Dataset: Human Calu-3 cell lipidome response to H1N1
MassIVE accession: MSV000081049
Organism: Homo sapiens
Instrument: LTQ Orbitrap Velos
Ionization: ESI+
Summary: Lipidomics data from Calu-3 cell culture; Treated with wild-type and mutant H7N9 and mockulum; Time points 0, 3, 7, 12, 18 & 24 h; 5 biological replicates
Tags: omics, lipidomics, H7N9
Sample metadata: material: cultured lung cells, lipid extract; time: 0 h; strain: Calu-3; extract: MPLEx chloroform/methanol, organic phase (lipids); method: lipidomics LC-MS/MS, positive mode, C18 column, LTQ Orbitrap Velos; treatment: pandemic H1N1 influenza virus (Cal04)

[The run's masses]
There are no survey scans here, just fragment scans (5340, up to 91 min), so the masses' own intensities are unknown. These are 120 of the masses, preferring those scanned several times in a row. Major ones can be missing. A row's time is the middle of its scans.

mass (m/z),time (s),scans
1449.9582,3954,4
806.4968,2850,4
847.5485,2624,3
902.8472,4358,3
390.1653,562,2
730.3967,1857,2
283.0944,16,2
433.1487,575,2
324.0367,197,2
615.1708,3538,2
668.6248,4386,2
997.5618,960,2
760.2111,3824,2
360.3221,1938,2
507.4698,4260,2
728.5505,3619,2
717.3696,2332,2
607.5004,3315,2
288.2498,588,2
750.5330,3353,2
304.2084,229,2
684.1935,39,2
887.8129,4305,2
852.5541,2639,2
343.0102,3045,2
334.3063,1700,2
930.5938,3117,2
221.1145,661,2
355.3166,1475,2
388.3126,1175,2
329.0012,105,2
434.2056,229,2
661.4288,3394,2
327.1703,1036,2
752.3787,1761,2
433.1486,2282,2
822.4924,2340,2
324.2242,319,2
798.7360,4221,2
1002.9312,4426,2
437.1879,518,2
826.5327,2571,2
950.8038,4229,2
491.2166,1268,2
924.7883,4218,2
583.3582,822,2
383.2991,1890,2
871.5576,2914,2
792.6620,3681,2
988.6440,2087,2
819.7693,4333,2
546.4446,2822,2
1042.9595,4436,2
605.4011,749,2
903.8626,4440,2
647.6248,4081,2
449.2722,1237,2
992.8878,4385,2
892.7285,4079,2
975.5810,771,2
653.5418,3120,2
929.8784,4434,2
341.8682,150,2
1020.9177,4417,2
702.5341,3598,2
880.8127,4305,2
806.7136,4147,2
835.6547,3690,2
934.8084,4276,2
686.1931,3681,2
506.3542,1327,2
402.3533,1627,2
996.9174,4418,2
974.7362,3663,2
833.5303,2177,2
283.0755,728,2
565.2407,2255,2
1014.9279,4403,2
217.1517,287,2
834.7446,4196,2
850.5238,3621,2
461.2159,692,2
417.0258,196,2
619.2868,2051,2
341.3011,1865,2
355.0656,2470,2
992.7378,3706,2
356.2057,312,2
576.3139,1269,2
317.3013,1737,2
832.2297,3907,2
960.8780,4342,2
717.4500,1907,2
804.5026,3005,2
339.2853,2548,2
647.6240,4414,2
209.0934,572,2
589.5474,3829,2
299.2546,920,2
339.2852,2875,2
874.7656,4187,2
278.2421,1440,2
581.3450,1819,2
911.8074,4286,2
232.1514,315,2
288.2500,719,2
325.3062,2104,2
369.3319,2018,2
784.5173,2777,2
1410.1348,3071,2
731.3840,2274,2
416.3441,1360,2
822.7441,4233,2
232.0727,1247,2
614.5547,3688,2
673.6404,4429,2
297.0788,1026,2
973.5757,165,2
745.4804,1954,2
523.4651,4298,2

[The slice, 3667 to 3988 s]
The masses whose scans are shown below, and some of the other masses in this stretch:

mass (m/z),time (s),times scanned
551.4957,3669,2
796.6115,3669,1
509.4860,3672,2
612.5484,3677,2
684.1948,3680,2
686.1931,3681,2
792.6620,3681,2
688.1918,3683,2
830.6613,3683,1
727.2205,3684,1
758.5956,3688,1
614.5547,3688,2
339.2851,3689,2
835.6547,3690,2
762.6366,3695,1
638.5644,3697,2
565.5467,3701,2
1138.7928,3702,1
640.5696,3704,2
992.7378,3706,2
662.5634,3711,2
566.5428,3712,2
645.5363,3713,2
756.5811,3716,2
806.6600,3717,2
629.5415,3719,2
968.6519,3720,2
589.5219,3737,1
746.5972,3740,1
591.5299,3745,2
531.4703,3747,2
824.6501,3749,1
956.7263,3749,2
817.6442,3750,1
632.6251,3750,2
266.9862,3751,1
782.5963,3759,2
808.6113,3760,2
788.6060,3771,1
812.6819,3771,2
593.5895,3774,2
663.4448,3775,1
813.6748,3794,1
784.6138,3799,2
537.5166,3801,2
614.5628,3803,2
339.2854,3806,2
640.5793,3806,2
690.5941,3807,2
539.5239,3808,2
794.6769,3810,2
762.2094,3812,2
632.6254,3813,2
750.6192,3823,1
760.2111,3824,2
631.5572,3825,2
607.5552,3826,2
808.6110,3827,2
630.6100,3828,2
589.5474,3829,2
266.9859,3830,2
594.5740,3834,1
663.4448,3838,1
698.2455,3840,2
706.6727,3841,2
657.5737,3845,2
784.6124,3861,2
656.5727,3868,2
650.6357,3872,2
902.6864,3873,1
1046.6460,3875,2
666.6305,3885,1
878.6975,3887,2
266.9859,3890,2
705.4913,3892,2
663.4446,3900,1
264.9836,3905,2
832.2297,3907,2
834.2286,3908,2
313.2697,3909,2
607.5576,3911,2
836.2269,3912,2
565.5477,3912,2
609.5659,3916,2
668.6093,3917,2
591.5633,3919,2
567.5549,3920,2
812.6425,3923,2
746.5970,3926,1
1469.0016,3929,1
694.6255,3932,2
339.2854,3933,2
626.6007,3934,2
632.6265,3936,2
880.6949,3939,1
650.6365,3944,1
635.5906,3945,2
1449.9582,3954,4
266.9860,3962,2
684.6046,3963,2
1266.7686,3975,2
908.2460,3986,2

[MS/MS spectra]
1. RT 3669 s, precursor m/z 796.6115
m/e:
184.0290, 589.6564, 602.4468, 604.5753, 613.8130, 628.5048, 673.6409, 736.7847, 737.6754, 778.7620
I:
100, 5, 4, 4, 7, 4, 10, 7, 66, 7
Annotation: Best ion formula, uncertain: C46H85NO7P+. The selected precursor is its M+2 isotope peak.

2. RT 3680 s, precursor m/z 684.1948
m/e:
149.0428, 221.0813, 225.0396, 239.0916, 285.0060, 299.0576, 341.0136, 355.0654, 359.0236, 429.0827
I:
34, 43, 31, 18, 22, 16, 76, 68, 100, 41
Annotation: Reads as siloxane background ion.

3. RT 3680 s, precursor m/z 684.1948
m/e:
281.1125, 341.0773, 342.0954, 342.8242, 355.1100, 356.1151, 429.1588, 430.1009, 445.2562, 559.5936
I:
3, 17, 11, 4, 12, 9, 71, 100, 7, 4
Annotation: Reads as siloxane background ion. This scan alone may not settle the call.

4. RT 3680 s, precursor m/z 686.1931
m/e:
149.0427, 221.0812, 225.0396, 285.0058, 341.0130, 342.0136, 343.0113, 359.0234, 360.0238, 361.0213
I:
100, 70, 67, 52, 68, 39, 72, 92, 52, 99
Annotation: Best ion formula, uncertain: C29H36NO18+. This scan alone may not settle the call.
Peak assignments: 359.0234: C13H11O12+; 341.0130: C13H9O11+; 225.0396: C10H9O6+; 221.0812: C12H13O4+

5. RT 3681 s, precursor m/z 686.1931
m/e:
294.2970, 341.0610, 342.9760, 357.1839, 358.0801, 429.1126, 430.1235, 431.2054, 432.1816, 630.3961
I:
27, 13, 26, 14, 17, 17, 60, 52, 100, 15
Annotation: Best ion formula, uncertain: C29H36NO18+.
Peak assignments: 432.1816: C26H26NO5+; 431.2054: C24H31O7+; 430.1235: C22H22O9+•; 429.1126: C14H23NO14+•; 357.1839: C25H25O2+

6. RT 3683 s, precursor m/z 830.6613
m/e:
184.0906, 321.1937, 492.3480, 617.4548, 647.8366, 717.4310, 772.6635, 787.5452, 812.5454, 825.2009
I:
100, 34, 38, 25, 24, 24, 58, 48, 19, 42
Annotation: Best ion formula, uncertain: C47H93NO8P+. This scan alone may not settle the call.

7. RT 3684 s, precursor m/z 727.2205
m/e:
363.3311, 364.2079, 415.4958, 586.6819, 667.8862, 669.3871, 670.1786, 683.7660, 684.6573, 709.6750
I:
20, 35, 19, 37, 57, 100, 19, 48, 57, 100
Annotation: Best ion formula, uncertain: C34H40NaO16+. Some main peaks are unassigned, so the spectrum may be mixed.

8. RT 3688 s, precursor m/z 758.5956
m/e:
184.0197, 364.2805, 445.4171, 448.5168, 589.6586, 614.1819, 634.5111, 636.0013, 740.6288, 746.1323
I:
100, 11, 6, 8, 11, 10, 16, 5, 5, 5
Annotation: Best ion formula, uncertain: C43H83NO7P+. The selected precursor is its M+2 isotope peak.

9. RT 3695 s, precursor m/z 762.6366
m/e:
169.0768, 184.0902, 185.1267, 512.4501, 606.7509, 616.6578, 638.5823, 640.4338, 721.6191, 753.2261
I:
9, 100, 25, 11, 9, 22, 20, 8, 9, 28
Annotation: Best ion formula, uncertain: C43H89NO7P+. This scan alone may not settle the call.

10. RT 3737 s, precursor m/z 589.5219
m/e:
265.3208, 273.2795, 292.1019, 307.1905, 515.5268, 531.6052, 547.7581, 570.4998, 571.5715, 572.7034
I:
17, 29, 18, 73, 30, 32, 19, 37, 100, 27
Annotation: Best ion formula, uncertain: C38H69O4+. This scan alone may not settle the call.

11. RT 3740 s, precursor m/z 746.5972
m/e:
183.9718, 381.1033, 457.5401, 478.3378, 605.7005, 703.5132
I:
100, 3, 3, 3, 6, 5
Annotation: Candidate ion formulas, none certain: C42H86NO5P2+ 0.23.

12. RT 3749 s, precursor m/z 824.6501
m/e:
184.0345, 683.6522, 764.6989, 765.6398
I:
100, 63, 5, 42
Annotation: Best ion formula, uncertain: C48H91NO7P+. This scan alone may not settle the call.

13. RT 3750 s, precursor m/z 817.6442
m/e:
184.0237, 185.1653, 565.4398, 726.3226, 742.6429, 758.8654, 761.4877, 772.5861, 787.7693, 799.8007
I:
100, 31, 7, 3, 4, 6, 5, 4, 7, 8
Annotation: Best ion formula, uncertain: C45H90N2O8P+.
Peak assignments: 772.5861: C43H83NO8P+ (C2H7N lost); 185.1653: C10H21N2O+; 184.0237: C7H6NO5+

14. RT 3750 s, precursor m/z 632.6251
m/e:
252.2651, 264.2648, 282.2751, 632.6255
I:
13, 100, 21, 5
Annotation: Best ion formula, uncertain: C42H80NO2+. The selected precursor is its M+2 isotope peak.

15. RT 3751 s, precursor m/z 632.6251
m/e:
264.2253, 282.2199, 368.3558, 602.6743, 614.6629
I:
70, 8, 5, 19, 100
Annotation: Best ion formula, uncertain: C42H80NO2+. The selected precursor is its M+2 isotope peak.

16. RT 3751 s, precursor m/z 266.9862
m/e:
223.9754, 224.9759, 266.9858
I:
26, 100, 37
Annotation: Reads as inorganic or metal-containing ion.

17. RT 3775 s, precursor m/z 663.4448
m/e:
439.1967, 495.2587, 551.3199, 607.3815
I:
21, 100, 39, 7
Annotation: Candidate ion formulas, none certain: C38H63O9+ 0.25.

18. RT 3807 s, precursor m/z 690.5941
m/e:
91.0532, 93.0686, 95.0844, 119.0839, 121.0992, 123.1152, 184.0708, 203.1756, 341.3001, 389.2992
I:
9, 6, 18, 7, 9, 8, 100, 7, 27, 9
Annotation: Reads as inorganic or metal-containing ion. This scan alone may not settle the call.

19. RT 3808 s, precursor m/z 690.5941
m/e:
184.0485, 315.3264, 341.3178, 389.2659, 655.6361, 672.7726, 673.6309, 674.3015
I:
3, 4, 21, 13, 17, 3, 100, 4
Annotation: Reads as inorganic or metal-containing ion. This scan alone may not settle the call.

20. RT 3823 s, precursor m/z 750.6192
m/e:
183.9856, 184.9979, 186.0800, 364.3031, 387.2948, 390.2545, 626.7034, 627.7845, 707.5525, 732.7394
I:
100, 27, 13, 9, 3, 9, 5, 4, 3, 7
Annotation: Best ion formula, uncertain: C42H87NO7P+. The selected precursor is its M+2 isotope peak.

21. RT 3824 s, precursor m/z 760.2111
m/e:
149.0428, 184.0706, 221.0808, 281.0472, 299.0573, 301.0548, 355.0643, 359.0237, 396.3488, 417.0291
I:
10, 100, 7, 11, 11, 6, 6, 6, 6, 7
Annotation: Reads as siloxane background ion.

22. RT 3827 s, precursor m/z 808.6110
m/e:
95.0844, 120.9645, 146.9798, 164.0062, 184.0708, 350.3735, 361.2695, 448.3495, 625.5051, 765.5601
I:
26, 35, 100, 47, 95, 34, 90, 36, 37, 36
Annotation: Unassigned.

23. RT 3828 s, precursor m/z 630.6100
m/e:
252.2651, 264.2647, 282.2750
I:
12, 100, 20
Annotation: Reads as inorganic or metal-containing ion. This scan alone may not settle the call.

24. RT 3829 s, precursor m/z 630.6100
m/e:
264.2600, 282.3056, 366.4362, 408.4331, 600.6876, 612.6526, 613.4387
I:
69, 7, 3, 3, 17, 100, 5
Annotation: Reads as inorganic or metal-containing ion. This scan alone may not settle the call.

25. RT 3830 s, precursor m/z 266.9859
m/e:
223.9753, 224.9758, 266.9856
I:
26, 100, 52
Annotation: Reads as inorganic or metal-containing ion.

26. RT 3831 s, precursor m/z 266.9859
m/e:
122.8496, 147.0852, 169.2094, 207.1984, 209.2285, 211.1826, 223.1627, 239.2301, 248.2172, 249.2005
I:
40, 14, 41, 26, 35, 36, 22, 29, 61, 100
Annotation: Reads as inorganic or metal-containing ion. This scan alone may not settle the call.

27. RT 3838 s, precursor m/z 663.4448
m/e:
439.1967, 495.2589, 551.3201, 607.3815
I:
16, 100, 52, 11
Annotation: Losses from the precursor: C4H8 to 607.3815. Candidate ion formulas, none certain: C38H63O9+ 0.27.

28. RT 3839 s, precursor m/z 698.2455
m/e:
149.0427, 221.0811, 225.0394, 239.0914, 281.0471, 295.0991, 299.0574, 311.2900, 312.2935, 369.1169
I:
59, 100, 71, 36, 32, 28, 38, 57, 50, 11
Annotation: Reads as siloxane background ion.

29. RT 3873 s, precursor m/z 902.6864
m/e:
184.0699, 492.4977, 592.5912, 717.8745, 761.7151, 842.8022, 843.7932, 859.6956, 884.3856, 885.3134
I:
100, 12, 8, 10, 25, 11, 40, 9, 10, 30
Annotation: Best ion formula, uncertain: C50H97NO10P+.

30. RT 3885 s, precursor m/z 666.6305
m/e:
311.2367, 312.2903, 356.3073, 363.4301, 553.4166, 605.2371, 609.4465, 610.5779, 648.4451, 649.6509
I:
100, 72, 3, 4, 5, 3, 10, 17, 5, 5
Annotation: Candidate ion formulas, none certain: C42H85NO2P+ 0.12.

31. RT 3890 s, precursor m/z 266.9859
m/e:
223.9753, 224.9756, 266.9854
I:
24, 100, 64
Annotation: Reads as inorganic or metal-containing ion.

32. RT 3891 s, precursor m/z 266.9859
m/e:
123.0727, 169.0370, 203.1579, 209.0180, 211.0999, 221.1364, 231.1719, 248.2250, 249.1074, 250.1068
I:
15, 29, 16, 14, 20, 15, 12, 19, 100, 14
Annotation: Reads as inorganic or metal-containing ion. This scan alone may not settle the call.

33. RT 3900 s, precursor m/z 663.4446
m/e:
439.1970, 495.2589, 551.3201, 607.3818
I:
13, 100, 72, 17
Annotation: Losses from the precursor: C4H8 to 607.3818. Candidate ion formulas, none certain: C38H63O9+ 0.15.

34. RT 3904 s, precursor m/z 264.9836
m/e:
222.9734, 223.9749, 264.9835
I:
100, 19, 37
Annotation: Reads as inorganic or metal-containing ion.

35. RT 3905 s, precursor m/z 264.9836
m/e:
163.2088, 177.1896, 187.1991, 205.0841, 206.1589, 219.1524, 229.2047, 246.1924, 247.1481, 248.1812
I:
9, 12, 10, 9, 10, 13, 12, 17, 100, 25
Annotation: Reads as inorganic or metal-containing ion. This scan alone may not settle the call.

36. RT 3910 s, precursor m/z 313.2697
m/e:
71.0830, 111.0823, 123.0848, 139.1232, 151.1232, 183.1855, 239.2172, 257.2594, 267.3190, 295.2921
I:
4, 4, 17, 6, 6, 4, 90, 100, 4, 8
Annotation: Unknown.

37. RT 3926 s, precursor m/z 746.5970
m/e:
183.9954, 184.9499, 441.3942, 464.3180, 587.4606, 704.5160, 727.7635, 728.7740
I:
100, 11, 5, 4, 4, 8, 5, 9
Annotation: Candidate ion formulas, none certain: C42H86NO5P2+ 0.10.

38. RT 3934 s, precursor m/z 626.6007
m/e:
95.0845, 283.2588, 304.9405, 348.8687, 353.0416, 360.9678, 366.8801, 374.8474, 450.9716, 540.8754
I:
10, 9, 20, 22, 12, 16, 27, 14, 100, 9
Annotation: Reads as inorganic or metal-containing ion.

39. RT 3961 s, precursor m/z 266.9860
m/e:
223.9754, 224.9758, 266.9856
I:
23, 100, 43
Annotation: Reads as inorganic or metal-containing ion.

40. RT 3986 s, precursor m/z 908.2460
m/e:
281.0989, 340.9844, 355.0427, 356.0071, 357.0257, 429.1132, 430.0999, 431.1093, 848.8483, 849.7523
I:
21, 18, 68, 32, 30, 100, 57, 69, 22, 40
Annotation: Reads as siloxane background ion. This scan alone may not settle the call.

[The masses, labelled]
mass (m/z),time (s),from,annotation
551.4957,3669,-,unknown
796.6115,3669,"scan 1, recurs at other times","perhaps an isotope peak of C46H85NO7P+ (perhaps background, or a peak's tail)"
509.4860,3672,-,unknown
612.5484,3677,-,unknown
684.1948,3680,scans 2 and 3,probably a siloxane background ion
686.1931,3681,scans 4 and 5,tentatively C29H36NO18+
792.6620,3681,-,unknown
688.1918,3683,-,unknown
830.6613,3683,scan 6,tentatively C47H93NO8P+
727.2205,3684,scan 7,tentatively C34H40NaO16+ (the spectrum may be mixed)
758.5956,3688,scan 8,perhaps an isotope peak of C43H83NO7P+
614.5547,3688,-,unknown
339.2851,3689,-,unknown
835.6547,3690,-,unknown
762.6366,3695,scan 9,tentatively C43H89NO7P+
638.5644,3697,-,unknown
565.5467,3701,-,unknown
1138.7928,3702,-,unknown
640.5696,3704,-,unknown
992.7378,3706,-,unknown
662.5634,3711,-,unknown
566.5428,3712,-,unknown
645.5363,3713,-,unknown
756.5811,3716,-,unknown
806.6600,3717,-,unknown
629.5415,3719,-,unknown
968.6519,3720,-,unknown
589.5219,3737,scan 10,tentatively C38H69O4+
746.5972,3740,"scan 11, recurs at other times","unknown (perhaps background, or a peak's tail)"
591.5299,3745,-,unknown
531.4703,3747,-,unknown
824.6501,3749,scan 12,tentatively C48H91NO7P+
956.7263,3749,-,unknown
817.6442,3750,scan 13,tentatively C45H90N2O8P+
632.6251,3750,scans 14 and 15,perhaps an isotope peak of C42H80NO2+
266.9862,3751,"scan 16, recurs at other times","probably an inorganic or metal-containing ion (perhaps background, or a peak's tail)"
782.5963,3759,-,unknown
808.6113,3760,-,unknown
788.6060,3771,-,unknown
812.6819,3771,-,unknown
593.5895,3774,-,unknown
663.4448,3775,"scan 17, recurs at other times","unknown (perhaps background, or a peak's tail)"
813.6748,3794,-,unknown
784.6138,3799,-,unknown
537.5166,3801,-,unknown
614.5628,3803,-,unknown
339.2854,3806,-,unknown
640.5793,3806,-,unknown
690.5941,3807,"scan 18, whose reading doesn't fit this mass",unknown
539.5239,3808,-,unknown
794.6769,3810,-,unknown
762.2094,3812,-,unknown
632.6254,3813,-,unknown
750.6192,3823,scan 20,perhaps an isotope peak of C42H87NO7P+
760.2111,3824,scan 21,probably a siloxane background ion
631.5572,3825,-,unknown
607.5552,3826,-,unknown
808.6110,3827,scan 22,unknown
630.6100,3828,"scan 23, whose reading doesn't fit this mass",unknown
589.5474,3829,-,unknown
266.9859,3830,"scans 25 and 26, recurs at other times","probably an inorganic or metal-containing ion (perhaps background, or a peak's tail)"
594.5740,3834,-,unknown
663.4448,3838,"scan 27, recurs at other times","unknown (perhaps background, or a peak's tail)"
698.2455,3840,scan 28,probably a siloxane background ion
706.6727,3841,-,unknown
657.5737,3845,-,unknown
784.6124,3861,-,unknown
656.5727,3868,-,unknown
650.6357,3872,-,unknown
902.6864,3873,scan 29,tentatively C50H97NO10P+
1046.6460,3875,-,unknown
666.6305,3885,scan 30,unknown
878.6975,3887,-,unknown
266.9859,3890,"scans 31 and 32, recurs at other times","probably an inorganic or metal-containing ion (perhaps background, or a peak's tail)"
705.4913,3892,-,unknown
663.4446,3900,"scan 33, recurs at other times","unknown (perhaps background, or a peak's tail)"
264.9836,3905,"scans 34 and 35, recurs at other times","probably an inorganic or metal-containing ion (perhaps background, or a peak's tail)"
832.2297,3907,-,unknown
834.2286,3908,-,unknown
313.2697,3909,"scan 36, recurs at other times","unknown (perhaps background, or a peak's tail)"
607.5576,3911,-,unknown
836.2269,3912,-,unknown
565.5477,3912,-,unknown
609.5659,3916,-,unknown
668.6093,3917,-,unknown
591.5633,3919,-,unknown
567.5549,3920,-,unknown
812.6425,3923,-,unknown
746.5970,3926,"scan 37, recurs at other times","unknown (perhaps background, or a peak's tail)"
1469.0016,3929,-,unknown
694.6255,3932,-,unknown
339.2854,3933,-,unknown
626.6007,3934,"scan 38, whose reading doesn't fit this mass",unknown
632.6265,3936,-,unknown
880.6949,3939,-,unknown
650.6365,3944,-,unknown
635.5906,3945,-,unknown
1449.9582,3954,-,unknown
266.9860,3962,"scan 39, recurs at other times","probably an inorganic or metal-containing ion (perhaps background, or a peak's tail)"
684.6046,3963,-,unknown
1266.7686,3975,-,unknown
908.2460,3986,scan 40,probably a siloxane background ion